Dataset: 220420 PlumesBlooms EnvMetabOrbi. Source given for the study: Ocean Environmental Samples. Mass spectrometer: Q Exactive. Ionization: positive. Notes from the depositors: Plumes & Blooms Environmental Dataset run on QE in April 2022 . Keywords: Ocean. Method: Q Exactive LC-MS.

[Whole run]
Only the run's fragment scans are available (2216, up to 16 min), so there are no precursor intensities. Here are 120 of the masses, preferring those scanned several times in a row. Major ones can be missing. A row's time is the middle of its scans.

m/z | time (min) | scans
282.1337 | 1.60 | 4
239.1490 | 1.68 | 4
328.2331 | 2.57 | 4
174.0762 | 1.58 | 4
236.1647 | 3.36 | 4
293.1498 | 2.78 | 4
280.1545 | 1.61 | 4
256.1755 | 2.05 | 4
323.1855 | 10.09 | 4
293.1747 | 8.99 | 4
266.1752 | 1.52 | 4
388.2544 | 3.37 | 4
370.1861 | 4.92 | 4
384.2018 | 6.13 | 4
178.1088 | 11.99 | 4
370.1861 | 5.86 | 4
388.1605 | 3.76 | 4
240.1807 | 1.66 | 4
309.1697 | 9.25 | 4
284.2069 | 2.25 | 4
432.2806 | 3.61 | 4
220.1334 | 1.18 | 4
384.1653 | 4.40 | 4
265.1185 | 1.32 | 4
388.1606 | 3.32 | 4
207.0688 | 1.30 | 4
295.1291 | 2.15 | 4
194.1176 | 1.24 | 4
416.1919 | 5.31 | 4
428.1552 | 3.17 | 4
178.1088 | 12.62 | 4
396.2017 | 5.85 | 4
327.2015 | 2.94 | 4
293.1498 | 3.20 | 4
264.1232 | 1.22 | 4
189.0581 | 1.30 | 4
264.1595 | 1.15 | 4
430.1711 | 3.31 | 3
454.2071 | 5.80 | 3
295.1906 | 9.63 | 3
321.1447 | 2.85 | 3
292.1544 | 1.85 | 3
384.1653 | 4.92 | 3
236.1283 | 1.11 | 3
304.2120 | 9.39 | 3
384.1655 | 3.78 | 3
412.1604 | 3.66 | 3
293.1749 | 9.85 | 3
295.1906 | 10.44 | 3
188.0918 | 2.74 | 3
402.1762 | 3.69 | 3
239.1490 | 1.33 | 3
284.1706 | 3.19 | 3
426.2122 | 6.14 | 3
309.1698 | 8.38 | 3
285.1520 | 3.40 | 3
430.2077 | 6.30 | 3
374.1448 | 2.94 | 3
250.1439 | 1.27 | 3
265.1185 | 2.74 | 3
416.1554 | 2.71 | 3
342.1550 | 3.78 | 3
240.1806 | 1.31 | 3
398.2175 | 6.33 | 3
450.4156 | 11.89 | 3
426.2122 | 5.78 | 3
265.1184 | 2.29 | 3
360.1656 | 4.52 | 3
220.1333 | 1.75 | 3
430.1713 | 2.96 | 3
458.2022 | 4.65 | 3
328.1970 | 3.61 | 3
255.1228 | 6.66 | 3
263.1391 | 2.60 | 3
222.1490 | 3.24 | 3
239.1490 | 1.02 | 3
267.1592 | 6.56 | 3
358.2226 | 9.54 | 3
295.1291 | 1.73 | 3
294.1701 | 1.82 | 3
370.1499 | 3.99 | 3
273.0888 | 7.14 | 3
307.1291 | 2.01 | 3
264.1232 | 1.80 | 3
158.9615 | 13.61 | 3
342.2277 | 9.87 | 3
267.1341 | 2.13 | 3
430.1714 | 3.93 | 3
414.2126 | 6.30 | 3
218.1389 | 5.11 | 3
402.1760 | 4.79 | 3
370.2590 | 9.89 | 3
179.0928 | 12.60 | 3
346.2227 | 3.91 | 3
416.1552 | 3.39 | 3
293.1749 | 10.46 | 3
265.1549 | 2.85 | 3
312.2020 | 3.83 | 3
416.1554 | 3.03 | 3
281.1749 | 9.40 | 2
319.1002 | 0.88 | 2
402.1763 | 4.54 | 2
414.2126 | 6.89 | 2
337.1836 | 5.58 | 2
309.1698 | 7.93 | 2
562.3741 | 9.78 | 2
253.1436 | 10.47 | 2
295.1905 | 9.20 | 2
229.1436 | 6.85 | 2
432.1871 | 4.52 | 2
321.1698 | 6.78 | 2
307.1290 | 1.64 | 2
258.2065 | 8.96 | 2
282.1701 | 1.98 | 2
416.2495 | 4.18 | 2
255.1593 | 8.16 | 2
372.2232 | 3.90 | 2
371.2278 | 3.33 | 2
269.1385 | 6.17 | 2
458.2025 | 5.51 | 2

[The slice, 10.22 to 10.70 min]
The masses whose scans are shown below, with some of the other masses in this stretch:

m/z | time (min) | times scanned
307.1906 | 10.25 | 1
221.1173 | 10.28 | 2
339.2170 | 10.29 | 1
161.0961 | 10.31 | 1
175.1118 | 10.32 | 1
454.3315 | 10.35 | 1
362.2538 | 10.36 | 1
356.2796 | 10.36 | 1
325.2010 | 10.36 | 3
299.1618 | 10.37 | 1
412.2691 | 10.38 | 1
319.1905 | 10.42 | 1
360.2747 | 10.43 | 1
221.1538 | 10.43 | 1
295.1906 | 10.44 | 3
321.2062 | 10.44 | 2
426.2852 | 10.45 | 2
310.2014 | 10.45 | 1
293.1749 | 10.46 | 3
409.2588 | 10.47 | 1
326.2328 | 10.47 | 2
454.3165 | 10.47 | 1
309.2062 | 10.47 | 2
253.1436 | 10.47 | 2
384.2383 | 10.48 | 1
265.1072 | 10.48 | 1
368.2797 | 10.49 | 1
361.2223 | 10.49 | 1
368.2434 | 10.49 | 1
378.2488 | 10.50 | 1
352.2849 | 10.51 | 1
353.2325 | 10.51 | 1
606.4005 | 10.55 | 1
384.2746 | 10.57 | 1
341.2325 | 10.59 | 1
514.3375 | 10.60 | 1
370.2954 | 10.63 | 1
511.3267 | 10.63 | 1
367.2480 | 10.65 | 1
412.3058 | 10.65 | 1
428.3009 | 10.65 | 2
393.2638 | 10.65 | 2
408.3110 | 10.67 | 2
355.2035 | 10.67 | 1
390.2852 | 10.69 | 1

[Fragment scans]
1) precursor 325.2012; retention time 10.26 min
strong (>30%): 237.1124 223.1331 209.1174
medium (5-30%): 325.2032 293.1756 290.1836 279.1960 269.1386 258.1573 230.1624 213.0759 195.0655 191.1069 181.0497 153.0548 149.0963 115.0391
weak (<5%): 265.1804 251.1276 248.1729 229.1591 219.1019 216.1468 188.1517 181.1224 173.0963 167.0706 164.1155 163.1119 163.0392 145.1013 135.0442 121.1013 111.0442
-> Neutral losses: CH2O2 to 279.1960, C4H8 to 269.1386. Likely formula C18H28O5 ([M+H]+, ion C18H29O5+).

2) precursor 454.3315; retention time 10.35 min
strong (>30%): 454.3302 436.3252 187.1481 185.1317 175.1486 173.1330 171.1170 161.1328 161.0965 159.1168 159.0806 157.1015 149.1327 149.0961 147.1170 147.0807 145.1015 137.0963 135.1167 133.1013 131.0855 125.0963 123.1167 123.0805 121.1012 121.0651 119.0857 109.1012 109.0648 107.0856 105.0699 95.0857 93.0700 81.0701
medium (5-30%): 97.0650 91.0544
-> The ion is C29H44NO3+.

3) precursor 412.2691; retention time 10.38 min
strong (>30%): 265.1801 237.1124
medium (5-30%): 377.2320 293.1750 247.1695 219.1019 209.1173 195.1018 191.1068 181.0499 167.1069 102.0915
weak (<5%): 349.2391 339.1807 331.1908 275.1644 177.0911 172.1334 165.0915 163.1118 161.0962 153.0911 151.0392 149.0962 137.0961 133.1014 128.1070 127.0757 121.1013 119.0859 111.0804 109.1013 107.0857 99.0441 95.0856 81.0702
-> The ion is C22H38NO6+.

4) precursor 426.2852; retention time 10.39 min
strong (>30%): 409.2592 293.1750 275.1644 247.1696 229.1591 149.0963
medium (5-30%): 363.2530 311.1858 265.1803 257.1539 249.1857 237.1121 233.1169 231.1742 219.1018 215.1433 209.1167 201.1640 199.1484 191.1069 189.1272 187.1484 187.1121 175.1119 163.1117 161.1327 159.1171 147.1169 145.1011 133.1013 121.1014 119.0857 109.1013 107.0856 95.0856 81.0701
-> Neutral losses: NH3 to 409.2592. Likely formula C23H36O6 ([M+NH4]+, ion C23H40NO6+).

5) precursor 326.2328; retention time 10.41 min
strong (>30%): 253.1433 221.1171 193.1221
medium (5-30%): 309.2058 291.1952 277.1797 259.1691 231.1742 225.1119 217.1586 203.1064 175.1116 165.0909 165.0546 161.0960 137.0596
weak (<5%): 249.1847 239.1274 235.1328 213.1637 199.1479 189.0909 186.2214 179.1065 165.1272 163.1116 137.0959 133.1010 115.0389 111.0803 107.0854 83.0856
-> Neutral losses: H2O + NH3 to 291.1952. Likely formula C18H28O4 ([M+NH4]+, ion C18H32NO4+).

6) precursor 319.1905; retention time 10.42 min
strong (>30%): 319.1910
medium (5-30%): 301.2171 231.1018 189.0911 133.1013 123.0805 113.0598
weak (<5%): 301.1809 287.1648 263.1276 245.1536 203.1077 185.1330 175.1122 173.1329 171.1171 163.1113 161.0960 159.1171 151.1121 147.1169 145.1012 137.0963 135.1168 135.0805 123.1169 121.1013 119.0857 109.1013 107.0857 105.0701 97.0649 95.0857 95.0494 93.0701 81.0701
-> The ion is C19H27O4+.

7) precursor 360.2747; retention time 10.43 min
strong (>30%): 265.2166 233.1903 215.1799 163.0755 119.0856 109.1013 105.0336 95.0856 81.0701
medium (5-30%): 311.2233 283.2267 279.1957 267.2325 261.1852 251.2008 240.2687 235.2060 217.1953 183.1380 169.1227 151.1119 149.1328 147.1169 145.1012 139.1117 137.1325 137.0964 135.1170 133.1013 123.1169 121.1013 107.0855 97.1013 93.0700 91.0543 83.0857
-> The ion is C19H38NO5+.

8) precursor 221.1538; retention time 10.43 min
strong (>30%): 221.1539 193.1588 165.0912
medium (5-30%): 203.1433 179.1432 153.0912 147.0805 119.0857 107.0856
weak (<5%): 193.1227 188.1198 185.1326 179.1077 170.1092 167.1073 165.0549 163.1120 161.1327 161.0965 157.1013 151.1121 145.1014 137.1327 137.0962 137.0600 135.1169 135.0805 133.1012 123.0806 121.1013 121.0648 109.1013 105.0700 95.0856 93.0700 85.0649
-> The ion is C14H21O2+.

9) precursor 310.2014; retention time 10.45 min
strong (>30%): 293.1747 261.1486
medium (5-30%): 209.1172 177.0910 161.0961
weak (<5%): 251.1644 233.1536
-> The ion is C17H28NO4+.

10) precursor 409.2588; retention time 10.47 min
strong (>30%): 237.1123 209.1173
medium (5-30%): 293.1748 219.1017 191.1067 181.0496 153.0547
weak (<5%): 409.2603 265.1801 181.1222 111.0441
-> Elutes with scan 4, and the two masses fit one molecule, C23H36O6, as [M+NH4]+ there and [M+H]+ here. That would make the ion C23H37O6+.

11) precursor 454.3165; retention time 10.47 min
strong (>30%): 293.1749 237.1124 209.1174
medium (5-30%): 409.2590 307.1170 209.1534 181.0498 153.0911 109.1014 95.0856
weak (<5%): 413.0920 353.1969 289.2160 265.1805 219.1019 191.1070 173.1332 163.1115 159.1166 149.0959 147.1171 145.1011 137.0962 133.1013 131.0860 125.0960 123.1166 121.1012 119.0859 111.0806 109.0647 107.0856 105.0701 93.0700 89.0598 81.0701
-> Likely formula C25H40O6 ([M+NH4]+, ion C25H44NO6+).

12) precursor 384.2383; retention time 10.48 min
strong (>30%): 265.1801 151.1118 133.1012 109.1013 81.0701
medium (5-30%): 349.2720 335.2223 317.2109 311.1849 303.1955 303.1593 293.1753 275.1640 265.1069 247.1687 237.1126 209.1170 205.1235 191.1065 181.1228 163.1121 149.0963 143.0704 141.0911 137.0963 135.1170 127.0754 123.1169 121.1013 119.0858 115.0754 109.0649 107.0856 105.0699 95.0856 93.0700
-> Neutral losses: C3H9NO2 to 293.1753. Ion formula probably C20H34NO6+.

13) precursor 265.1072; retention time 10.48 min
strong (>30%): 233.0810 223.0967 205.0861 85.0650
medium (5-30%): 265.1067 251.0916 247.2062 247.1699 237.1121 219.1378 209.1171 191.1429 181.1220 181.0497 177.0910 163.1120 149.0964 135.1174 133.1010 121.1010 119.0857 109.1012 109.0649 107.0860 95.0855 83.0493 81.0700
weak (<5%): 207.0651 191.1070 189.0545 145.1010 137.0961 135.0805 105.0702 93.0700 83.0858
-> The ion is C14H17O5+.

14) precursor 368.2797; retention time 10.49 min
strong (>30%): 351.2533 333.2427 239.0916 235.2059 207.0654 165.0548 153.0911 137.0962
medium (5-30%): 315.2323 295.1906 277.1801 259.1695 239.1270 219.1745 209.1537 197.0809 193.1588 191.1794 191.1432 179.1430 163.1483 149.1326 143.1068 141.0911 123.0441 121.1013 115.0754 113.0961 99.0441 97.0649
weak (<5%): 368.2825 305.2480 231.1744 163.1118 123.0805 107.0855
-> Likely formula C21H34O4 ([M+NH4]+, ion C21H38NO4+).

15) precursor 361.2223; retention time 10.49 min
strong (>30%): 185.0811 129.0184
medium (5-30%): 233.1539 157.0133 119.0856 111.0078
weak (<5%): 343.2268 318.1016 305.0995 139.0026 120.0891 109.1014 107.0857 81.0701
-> [M+H]+ of C18H32O7: Tributyl citrate, CCCCOC(=O)CC(O)(CC(=O)OCCCC)C(=O)OCCCC, or an isomer much like it. Class: Carboxylic acids and derivatives.
Ranked candidates for C18H32O7 [M+H]+: Tributyl citrate, CCCCOC(=O)CC(O)(CC(=O)OCCCC)C(=O)OCCCC 29%; tris(2-methylpropyl) 2-hydroxypropane-1,2,3-tricarboxylate, CC(C)COC(=O)CC(O)(CC(=O)OCC(C)C)C(=O)OCC(C)C 4%; other 67%

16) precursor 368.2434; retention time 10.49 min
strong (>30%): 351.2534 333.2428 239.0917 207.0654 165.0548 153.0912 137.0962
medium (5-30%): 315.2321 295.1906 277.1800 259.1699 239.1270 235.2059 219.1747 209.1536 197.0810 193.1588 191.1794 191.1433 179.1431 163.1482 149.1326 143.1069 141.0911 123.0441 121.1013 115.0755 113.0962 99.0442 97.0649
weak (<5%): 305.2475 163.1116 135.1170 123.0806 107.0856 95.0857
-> Neutral losses: C3H9NO2 to 277.1800. Ion formula probably C20H34NO5+. This scan alone may not settle the call.

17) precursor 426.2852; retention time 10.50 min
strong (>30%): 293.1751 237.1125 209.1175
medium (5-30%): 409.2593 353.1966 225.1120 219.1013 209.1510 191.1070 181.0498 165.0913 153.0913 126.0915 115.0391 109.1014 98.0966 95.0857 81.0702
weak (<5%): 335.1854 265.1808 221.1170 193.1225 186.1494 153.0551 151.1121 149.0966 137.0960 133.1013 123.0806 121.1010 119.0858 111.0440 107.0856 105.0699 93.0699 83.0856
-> The ion is C23H40NO6+.

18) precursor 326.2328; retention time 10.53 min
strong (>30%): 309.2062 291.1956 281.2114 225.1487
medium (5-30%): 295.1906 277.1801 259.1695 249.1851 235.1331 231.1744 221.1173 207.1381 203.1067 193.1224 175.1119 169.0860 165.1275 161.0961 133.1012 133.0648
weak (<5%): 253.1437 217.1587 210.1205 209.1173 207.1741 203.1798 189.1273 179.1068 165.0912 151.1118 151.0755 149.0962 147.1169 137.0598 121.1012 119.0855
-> Likely formula C18H28O4 ([M+NH4]+, ion C18H32NO4+).

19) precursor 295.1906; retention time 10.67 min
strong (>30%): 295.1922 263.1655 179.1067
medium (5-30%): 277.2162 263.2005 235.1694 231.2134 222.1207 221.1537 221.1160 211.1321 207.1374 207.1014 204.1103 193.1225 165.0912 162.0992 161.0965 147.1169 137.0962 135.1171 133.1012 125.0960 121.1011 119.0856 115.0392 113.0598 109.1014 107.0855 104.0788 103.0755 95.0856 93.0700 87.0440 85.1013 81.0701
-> Neutral losses: CH4O to 263.1655, C2H4O2 to 235.1694. The ion is C17H27O4+. This scan alone may not settle the call.

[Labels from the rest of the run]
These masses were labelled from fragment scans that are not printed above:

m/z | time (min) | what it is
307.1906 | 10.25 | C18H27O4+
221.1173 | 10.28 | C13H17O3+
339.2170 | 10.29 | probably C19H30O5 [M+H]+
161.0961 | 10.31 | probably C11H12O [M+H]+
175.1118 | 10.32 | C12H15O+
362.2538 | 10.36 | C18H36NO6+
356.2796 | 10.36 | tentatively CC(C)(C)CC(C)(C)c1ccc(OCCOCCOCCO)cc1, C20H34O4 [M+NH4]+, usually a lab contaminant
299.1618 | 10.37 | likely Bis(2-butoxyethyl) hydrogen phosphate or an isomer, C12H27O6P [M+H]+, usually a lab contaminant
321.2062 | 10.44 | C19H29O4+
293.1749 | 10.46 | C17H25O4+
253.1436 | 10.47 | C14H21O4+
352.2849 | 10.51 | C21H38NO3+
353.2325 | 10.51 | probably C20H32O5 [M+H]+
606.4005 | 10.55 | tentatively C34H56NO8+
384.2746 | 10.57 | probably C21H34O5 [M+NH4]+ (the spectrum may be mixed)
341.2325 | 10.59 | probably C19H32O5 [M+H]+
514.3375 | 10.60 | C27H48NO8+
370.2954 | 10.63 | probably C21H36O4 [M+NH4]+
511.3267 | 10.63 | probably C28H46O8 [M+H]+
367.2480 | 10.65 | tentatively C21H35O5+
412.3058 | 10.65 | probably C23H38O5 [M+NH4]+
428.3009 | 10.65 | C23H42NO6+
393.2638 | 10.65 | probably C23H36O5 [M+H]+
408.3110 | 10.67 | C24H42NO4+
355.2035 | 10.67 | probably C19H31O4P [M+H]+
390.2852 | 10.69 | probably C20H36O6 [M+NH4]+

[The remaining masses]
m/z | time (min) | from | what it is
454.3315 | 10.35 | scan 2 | C29H44NO3+
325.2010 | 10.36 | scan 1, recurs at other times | probably C18H28O5 [M+H]+ (perhaps background, or a peak's tail)
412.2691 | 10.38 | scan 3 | C22H38NO6+
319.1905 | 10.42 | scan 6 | C19H27O4+
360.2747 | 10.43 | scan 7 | C19H38NO5+
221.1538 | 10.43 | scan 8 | C14H21O2+
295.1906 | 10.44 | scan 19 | probably C17H27O4+
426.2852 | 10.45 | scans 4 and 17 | probably C23H36O6 [M+NH4]+
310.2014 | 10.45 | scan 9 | C17H28NO4+
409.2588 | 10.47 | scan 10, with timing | probably [M+H]+ of the molecule that gives 426.2852 (C23H36O6)
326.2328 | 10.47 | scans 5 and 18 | probably C18H28O4 [M+NH4]+
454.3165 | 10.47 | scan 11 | probably C25H40O6 [M+NH4]+
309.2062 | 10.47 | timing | probably [M+H]+ of the molecule that gives 326.2328 (C18H28O4)
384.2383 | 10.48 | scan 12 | tentatively C20H34NO6+
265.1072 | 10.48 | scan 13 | C14H17O5+
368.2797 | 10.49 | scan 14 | probably C21H34O4 [M+NH4]+
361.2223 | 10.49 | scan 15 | Tributyl citrate or an isomer, C18H32O7 [M+H]+, usually a lab contaminant
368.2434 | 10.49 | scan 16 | tentatively C20H34NO5+
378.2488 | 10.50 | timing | probably [M+NH4]+ of the molecule that gives 361.2223 (Tributyl citrate or an isomer), usually a lab contaminant

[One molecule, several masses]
- At 10.45 min, 2 masses probably come from one molecule, C23H36O6: 426.2852 [M+NH4]+ and 409.2588 [M+H]+.
- At 10.47 min, 2 masses probably come from one molecule, C18H28O4: 326.2328 [M+NH4]+ and 309.2062 [M+H]+.
- At 10.49 min, 2 masses probably come from one molecule, Tributyl citrate or an isomer (C18H32O7), usually a lab contaminant: 361.2223 [M+H]+ and 378.2488 [M+NH4]+.